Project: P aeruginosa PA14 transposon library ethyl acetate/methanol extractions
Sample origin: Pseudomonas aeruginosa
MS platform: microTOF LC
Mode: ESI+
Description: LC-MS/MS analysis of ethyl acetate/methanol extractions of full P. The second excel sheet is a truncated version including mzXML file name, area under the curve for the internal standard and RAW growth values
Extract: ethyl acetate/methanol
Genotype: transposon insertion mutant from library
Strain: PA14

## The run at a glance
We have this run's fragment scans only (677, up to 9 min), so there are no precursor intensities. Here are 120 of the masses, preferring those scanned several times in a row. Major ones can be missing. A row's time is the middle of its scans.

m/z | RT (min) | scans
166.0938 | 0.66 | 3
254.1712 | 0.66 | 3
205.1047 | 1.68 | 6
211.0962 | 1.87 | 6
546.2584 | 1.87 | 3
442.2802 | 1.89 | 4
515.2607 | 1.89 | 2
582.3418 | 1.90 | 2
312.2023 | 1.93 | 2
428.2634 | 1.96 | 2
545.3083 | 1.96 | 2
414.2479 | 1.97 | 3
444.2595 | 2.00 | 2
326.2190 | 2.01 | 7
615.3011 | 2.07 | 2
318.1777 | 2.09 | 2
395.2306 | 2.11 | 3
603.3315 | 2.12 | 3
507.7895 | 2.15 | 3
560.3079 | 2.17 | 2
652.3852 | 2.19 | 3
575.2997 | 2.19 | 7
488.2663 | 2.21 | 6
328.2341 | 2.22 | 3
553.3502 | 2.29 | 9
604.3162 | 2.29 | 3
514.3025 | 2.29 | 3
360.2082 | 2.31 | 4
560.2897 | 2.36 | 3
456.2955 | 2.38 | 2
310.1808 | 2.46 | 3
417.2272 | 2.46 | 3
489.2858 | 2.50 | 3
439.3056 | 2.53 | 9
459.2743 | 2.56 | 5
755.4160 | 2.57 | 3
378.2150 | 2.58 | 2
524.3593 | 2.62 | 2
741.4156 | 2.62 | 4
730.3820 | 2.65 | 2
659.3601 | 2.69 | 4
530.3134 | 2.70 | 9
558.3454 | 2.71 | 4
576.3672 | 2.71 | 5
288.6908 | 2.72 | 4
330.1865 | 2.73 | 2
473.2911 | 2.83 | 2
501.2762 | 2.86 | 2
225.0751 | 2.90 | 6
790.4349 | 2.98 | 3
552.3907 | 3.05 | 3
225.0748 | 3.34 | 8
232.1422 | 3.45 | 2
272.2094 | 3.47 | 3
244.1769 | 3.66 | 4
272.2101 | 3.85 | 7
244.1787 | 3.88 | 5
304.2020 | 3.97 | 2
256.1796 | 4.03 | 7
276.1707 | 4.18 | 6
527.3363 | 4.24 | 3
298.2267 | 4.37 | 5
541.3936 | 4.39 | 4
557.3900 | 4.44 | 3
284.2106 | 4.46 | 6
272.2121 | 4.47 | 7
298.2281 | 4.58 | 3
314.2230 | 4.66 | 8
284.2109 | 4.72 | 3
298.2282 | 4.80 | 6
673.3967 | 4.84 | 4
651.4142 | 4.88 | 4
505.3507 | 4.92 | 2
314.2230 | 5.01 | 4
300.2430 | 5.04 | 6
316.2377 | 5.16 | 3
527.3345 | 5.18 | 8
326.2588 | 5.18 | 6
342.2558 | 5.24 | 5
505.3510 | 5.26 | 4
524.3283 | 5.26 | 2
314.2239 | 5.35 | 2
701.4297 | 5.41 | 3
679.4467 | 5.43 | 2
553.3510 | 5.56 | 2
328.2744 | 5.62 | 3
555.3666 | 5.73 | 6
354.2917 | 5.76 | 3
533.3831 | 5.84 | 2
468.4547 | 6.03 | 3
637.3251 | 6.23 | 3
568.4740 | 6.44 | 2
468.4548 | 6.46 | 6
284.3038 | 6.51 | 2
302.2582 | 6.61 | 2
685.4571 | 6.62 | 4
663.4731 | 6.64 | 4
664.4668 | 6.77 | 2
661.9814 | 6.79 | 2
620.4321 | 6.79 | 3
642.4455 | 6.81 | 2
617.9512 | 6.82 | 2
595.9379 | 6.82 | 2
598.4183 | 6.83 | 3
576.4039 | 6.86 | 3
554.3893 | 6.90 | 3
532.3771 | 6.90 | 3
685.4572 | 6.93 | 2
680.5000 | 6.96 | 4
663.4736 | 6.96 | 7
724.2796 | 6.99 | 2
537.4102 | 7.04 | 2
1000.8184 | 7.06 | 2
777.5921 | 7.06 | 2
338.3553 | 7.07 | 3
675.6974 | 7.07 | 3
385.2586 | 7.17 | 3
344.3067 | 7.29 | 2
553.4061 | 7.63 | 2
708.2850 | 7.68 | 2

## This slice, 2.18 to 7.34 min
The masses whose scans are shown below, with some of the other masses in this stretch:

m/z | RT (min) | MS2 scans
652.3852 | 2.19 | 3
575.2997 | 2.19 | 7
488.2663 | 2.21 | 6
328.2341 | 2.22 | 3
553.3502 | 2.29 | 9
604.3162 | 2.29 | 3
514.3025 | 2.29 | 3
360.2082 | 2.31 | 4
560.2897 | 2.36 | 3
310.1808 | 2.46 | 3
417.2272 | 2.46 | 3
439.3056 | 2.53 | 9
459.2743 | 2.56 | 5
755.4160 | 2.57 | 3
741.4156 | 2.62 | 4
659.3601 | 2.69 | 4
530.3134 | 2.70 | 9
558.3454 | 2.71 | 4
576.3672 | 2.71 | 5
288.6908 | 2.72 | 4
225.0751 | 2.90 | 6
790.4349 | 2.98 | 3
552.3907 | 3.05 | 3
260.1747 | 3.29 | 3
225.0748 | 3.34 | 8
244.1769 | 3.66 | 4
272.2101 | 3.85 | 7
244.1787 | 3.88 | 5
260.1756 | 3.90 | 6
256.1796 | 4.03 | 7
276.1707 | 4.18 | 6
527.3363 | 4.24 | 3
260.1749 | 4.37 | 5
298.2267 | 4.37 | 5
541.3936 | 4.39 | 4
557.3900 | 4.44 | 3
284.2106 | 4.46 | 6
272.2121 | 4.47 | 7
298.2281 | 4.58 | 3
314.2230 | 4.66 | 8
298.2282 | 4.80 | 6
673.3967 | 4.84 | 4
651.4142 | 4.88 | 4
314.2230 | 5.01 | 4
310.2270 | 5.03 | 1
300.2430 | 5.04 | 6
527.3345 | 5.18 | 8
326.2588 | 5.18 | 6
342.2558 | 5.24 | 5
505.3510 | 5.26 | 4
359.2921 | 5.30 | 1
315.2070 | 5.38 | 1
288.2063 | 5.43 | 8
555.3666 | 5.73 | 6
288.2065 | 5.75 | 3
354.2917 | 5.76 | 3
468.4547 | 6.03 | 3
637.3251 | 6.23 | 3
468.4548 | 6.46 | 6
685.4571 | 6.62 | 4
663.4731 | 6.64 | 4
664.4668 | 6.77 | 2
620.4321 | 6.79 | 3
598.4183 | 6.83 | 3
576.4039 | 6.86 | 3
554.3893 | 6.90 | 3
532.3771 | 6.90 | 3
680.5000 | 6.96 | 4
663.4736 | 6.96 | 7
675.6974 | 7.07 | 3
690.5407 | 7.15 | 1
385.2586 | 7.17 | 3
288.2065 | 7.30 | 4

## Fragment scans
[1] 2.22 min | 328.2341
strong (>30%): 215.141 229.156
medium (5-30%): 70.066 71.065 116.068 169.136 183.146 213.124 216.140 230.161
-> Ion formula probably C14H34NO7+. The call may need more than this one scan. Some main peaks are unassigned, so the spectrum may be mixed.

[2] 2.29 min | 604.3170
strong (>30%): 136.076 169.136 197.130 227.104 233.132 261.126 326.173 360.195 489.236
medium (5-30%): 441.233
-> Tentatively CC(C)C(N)C(=O)N1CCCC1C(=O)NC(Cc1ccc(O)cc1)C(=O)N1CCCC1C(=O)NC(CCC(N)=O)C(=O)O or a related isomer (C29H42N6O8, [M+H]+). The selected precursor is its M+1 isotope peak.

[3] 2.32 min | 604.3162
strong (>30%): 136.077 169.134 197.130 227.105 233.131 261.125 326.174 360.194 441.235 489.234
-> Tentatively CC(C)C(N)C(=O)N1CCCC1C(=O)NC(Cc1ccc(O)cc1)C(=O)N1CCCC1C(=O)NC(CCC(N)=O)C(=O)O or a related isomer (C29H42N6O8, [M+H]+). The selected precursor is its M+1 isotope peak.

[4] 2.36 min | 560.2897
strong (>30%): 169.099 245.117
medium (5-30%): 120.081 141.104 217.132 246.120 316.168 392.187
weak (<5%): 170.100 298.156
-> Ion formula probably C24H42N5O10+. A better scan would help confirm this.
Candidates for C24H41N5O10 [M+H]+, with the chance of each:
- CCC(C)C(NC(=O)C(CCC(=O)O)NC(=O)C(N)C(C)O)C(=O)N1CCCC1C(=O)NC(C(=O)O)C(C)O (in silico): 8%
- CC(C)CC(NC(=O)C(CCC(=O)O)NC(=O)C(N)C(C)O)C(=O)N1CCCC1C(=O)NC(C(=O)O)C(C)O (in silico): 5%
- something else: 87%
Peak formulas, by exact mass:
- 120.081 C8H10N+
- 169.099 C8H13N2O2+
- 217.132 C13H17N2O+
- 245.117 C15H17O3+

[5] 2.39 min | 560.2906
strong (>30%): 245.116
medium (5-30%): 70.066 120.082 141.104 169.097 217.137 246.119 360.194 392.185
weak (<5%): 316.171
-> C24H42N5O10+; most likely C24H41N5O10 as [M+H]+. No structure assigned. A better scan would help confirm this.
Candidates for C24H41N5O10 [M+H]+, with the chance of each:
- CCC(C)C(NC(=O)C(CCC(=O)O)NC(=O)C(N)C(C)O)C(=O)N1CCCC1C(=O)NC(C(=O)O)C(C)O (in silico): 9%
- CC(C)CC(NC(=O)C(CCC(=O)O)NC(=O)C(N)C(C)O)C(=O)N1CCCC1C(=O)NC(C(=O)O)C(C)O (in silico): 5%
- something else: 86%
Peak formulas, by exact mass:
- 70.066 C4H8N+
- 120.082 C8H10N+
- 169.097 C8H13N2O2+
- 245.116 C15H17O3+
- 316.171 C10H26N3O8+
- 360.194 C12H30N3O9+

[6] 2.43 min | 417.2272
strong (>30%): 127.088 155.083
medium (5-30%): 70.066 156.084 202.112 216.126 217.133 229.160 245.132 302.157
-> Ion formula probably C22H34NaO6+. The call may need more than this one scan.
Peak formulas, by exact mass:
- 229.160 C16H21O+
- 245.132 C19H17+

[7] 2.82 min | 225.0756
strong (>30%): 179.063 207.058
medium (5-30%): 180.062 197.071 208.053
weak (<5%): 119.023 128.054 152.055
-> Ion formula probably C12H9N4O+. Some main peaks are unassigned, so the spectrum may be mixed.

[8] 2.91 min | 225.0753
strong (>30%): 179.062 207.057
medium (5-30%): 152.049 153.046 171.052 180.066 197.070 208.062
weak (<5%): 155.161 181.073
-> Ion formula probably C12H9N4O+.

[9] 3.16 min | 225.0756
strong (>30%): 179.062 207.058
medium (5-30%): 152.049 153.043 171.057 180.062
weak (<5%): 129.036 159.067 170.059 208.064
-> Ion formula probably C12H9N4O+.

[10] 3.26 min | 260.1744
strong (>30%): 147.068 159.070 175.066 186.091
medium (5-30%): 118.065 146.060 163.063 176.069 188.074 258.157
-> Likely calcium adduct ion: CaC15H26N+.

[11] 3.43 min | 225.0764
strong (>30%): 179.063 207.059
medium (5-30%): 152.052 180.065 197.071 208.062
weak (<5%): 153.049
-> Ion formula probably C12H9N4O+. Some main peaks are unassigned, so the spectrum may be mixed.

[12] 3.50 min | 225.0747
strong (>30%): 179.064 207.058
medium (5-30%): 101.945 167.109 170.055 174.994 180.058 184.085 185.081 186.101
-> Ion formula probably C11H13O5+. A better scan would help confirm this. Some main peaks are unassigned, so the spectrum may be mixed.

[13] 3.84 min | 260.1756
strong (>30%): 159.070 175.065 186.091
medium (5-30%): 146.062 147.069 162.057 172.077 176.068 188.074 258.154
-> Likely calcium adduct ion: CaC15H26N+.

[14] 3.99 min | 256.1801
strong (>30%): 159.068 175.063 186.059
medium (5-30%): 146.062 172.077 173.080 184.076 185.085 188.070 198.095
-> Likely calcium adduct ion: CaC12H28N2O+. A better scan would help confirm this.

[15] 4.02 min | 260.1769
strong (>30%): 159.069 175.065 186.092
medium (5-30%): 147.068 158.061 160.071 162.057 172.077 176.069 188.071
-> Ion formula probably C15H22N3O+. The call may need more than this one scan.
Candidates for C15H21N3O [M+H]+, with the chance of each:
- NC(=O)CCCCCCCc1nc2ccccc2[nH]1 (in silico): 11%
- something else: 89%
Peak formulas, by exact mass:
- 158.061 C10H8NO+
- 172.077 C11H10NO+ loss of C4H12N2
- 186.092 C12H12NO+ loss of C3H10N2

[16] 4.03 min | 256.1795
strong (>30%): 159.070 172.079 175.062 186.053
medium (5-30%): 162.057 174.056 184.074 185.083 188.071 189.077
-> Likely calcium adduct ion: CaC12H28N2O+. A better scan would help confirm this.

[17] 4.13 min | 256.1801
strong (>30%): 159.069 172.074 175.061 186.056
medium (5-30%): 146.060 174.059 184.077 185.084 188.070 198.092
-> Likely calcium adduct ion: CaC12H28N2O+. A better scan would help confirm this.

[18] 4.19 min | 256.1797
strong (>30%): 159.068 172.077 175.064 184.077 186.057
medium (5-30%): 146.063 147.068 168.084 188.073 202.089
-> Likely calcium adduct ion: CaC12H28N2O+. A better scan would help confirm this.

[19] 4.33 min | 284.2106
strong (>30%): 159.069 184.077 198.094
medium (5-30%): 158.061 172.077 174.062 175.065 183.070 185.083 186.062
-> Likely calcium adduct ion: CaC14H32N2O+. A better scan would help confirm this.

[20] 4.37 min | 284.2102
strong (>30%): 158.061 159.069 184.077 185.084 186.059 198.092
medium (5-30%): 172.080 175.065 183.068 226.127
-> Likely calcium adduct ion: CaC14H32N2O+. A better scan would help confirm this.

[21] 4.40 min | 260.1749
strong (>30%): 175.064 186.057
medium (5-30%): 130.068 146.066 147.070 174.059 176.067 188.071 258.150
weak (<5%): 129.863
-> Likely calcium adduct ion: CaC11H28N2O2+.

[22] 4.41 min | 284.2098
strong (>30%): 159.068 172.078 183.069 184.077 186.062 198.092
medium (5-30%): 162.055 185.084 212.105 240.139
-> Likely calcium adduct ion: CaC14H32N2O+.

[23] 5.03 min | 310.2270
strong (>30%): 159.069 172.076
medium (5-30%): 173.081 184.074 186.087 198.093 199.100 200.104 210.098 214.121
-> Likely calcium adduct ion: CaC16H34N2O+.

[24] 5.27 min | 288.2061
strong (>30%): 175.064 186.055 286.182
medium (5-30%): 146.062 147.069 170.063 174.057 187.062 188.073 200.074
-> Likely calcium adduct ion: CaC17H30N+.

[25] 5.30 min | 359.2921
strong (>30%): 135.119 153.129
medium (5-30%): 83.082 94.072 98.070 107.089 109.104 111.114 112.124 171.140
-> Ion formula probably C24H39O2+.
Peak formulas, by exact mass:
- 153.129 C10H17O+
- 171.140 C10H19O2+

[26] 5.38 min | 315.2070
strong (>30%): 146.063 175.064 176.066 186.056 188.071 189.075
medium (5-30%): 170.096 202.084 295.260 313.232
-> Ion formula probably C19H27N2O2+.
Peak formulas, by exact mass:
- 170.096 C12H12N+
- 186.056 C11H8NO2+
- 188.071 C11H10NO2+
- 202.084 C12H12NO2+

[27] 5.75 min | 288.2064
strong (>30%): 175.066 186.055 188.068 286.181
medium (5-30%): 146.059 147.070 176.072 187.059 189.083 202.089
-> Likely calcium adduct ion: CaC17H30N+.

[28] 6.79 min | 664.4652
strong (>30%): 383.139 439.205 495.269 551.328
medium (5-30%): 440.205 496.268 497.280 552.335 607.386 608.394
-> Ion formula probably C42H64O4P+. The selected precursor is its M+1 isotope peak.

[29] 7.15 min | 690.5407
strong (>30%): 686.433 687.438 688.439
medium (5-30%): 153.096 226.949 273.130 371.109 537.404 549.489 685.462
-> Ion formula probably C38H77NO7P+.

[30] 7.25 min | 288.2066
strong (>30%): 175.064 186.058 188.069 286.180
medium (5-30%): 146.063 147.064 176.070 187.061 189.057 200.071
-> Likely calcium adduct ion: CaC17H30N+.

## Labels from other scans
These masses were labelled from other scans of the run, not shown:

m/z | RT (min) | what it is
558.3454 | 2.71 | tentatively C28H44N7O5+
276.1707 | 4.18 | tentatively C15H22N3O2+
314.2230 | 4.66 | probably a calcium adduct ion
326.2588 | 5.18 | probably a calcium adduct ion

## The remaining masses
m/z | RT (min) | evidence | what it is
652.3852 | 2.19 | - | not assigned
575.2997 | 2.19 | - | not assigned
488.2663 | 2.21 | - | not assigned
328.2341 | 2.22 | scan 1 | tentatively C14H34NO7+ (the spectrum may be mixed)
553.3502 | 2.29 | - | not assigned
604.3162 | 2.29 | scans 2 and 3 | perhaps an isotope peak of C29H43N6O8+
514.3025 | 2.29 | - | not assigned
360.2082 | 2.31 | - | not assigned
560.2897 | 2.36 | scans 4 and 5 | probably C24H41N5O10 [M+H]+
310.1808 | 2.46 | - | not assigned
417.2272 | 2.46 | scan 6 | tentatively C22H34NaO6+
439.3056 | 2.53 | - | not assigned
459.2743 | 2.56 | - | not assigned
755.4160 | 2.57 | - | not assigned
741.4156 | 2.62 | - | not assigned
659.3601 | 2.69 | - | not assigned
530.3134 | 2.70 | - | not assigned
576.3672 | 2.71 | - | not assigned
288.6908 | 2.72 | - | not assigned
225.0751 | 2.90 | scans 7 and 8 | tentatively C12H9N4O+ (the spectrum may be mixed)
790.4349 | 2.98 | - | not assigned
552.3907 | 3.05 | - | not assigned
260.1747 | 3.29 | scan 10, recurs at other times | probably a calcium adduct ion (perhaps background, or a peak's tail)
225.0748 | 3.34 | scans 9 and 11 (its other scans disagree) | tentatively C12H9N4O+
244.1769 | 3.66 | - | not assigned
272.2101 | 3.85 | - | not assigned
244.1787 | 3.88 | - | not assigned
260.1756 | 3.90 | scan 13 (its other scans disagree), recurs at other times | probably a calcium adduct ion (perhaps background, or a peak's tail)
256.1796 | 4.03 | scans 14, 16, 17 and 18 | probably a calcium adduct ion
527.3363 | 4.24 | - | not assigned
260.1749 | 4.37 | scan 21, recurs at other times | probably a calcium adduct ion (perhaps background, or a peak's tail)
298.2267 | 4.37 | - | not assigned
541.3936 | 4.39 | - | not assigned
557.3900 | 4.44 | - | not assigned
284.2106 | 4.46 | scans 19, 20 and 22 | probably a calcium adduct ion
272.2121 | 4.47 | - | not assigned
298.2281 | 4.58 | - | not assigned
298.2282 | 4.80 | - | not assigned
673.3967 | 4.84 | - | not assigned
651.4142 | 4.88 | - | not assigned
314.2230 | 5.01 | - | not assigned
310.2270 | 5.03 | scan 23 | probably a calcium adduct ion
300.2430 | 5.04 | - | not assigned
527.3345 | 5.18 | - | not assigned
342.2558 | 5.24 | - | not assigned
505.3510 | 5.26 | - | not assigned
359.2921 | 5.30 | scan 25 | tentatively C24H39O2+
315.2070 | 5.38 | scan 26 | tentatively C19H27N2O2+
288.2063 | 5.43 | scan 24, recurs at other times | probably a calcium adduct ion (perhaps background, or a peak's tail)
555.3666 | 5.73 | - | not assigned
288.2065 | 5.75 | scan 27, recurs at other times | probably a calcium adduct ion (perhaps background, or a peak's tail)
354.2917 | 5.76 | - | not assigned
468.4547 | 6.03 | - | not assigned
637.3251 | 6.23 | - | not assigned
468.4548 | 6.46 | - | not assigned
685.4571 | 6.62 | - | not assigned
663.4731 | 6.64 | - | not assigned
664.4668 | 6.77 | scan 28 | perhaps an isotope peak of C42H64O4P+
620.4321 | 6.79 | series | likely a PEG-type polymer or detergent, in a series with steps of C2H4O
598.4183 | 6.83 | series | likely a PEG-type polymer or detergent, in a series with steps of C2H4O
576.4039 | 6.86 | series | likely a PEG-type polymer or detergent, in a series with steps of C2H4O
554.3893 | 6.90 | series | likely a PEG-type polymer or detergent, in a series with steps of C2H4O
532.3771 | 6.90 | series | likely a PEG-type polymer or detergent, in a series with steps of C2H4O
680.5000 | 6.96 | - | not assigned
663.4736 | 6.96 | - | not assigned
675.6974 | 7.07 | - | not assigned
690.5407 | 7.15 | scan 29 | tentatively C38H77NO7P+
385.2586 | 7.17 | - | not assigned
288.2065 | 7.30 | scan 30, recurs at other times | probably a calcium adduct ion (perhaps background, or a peak's tail)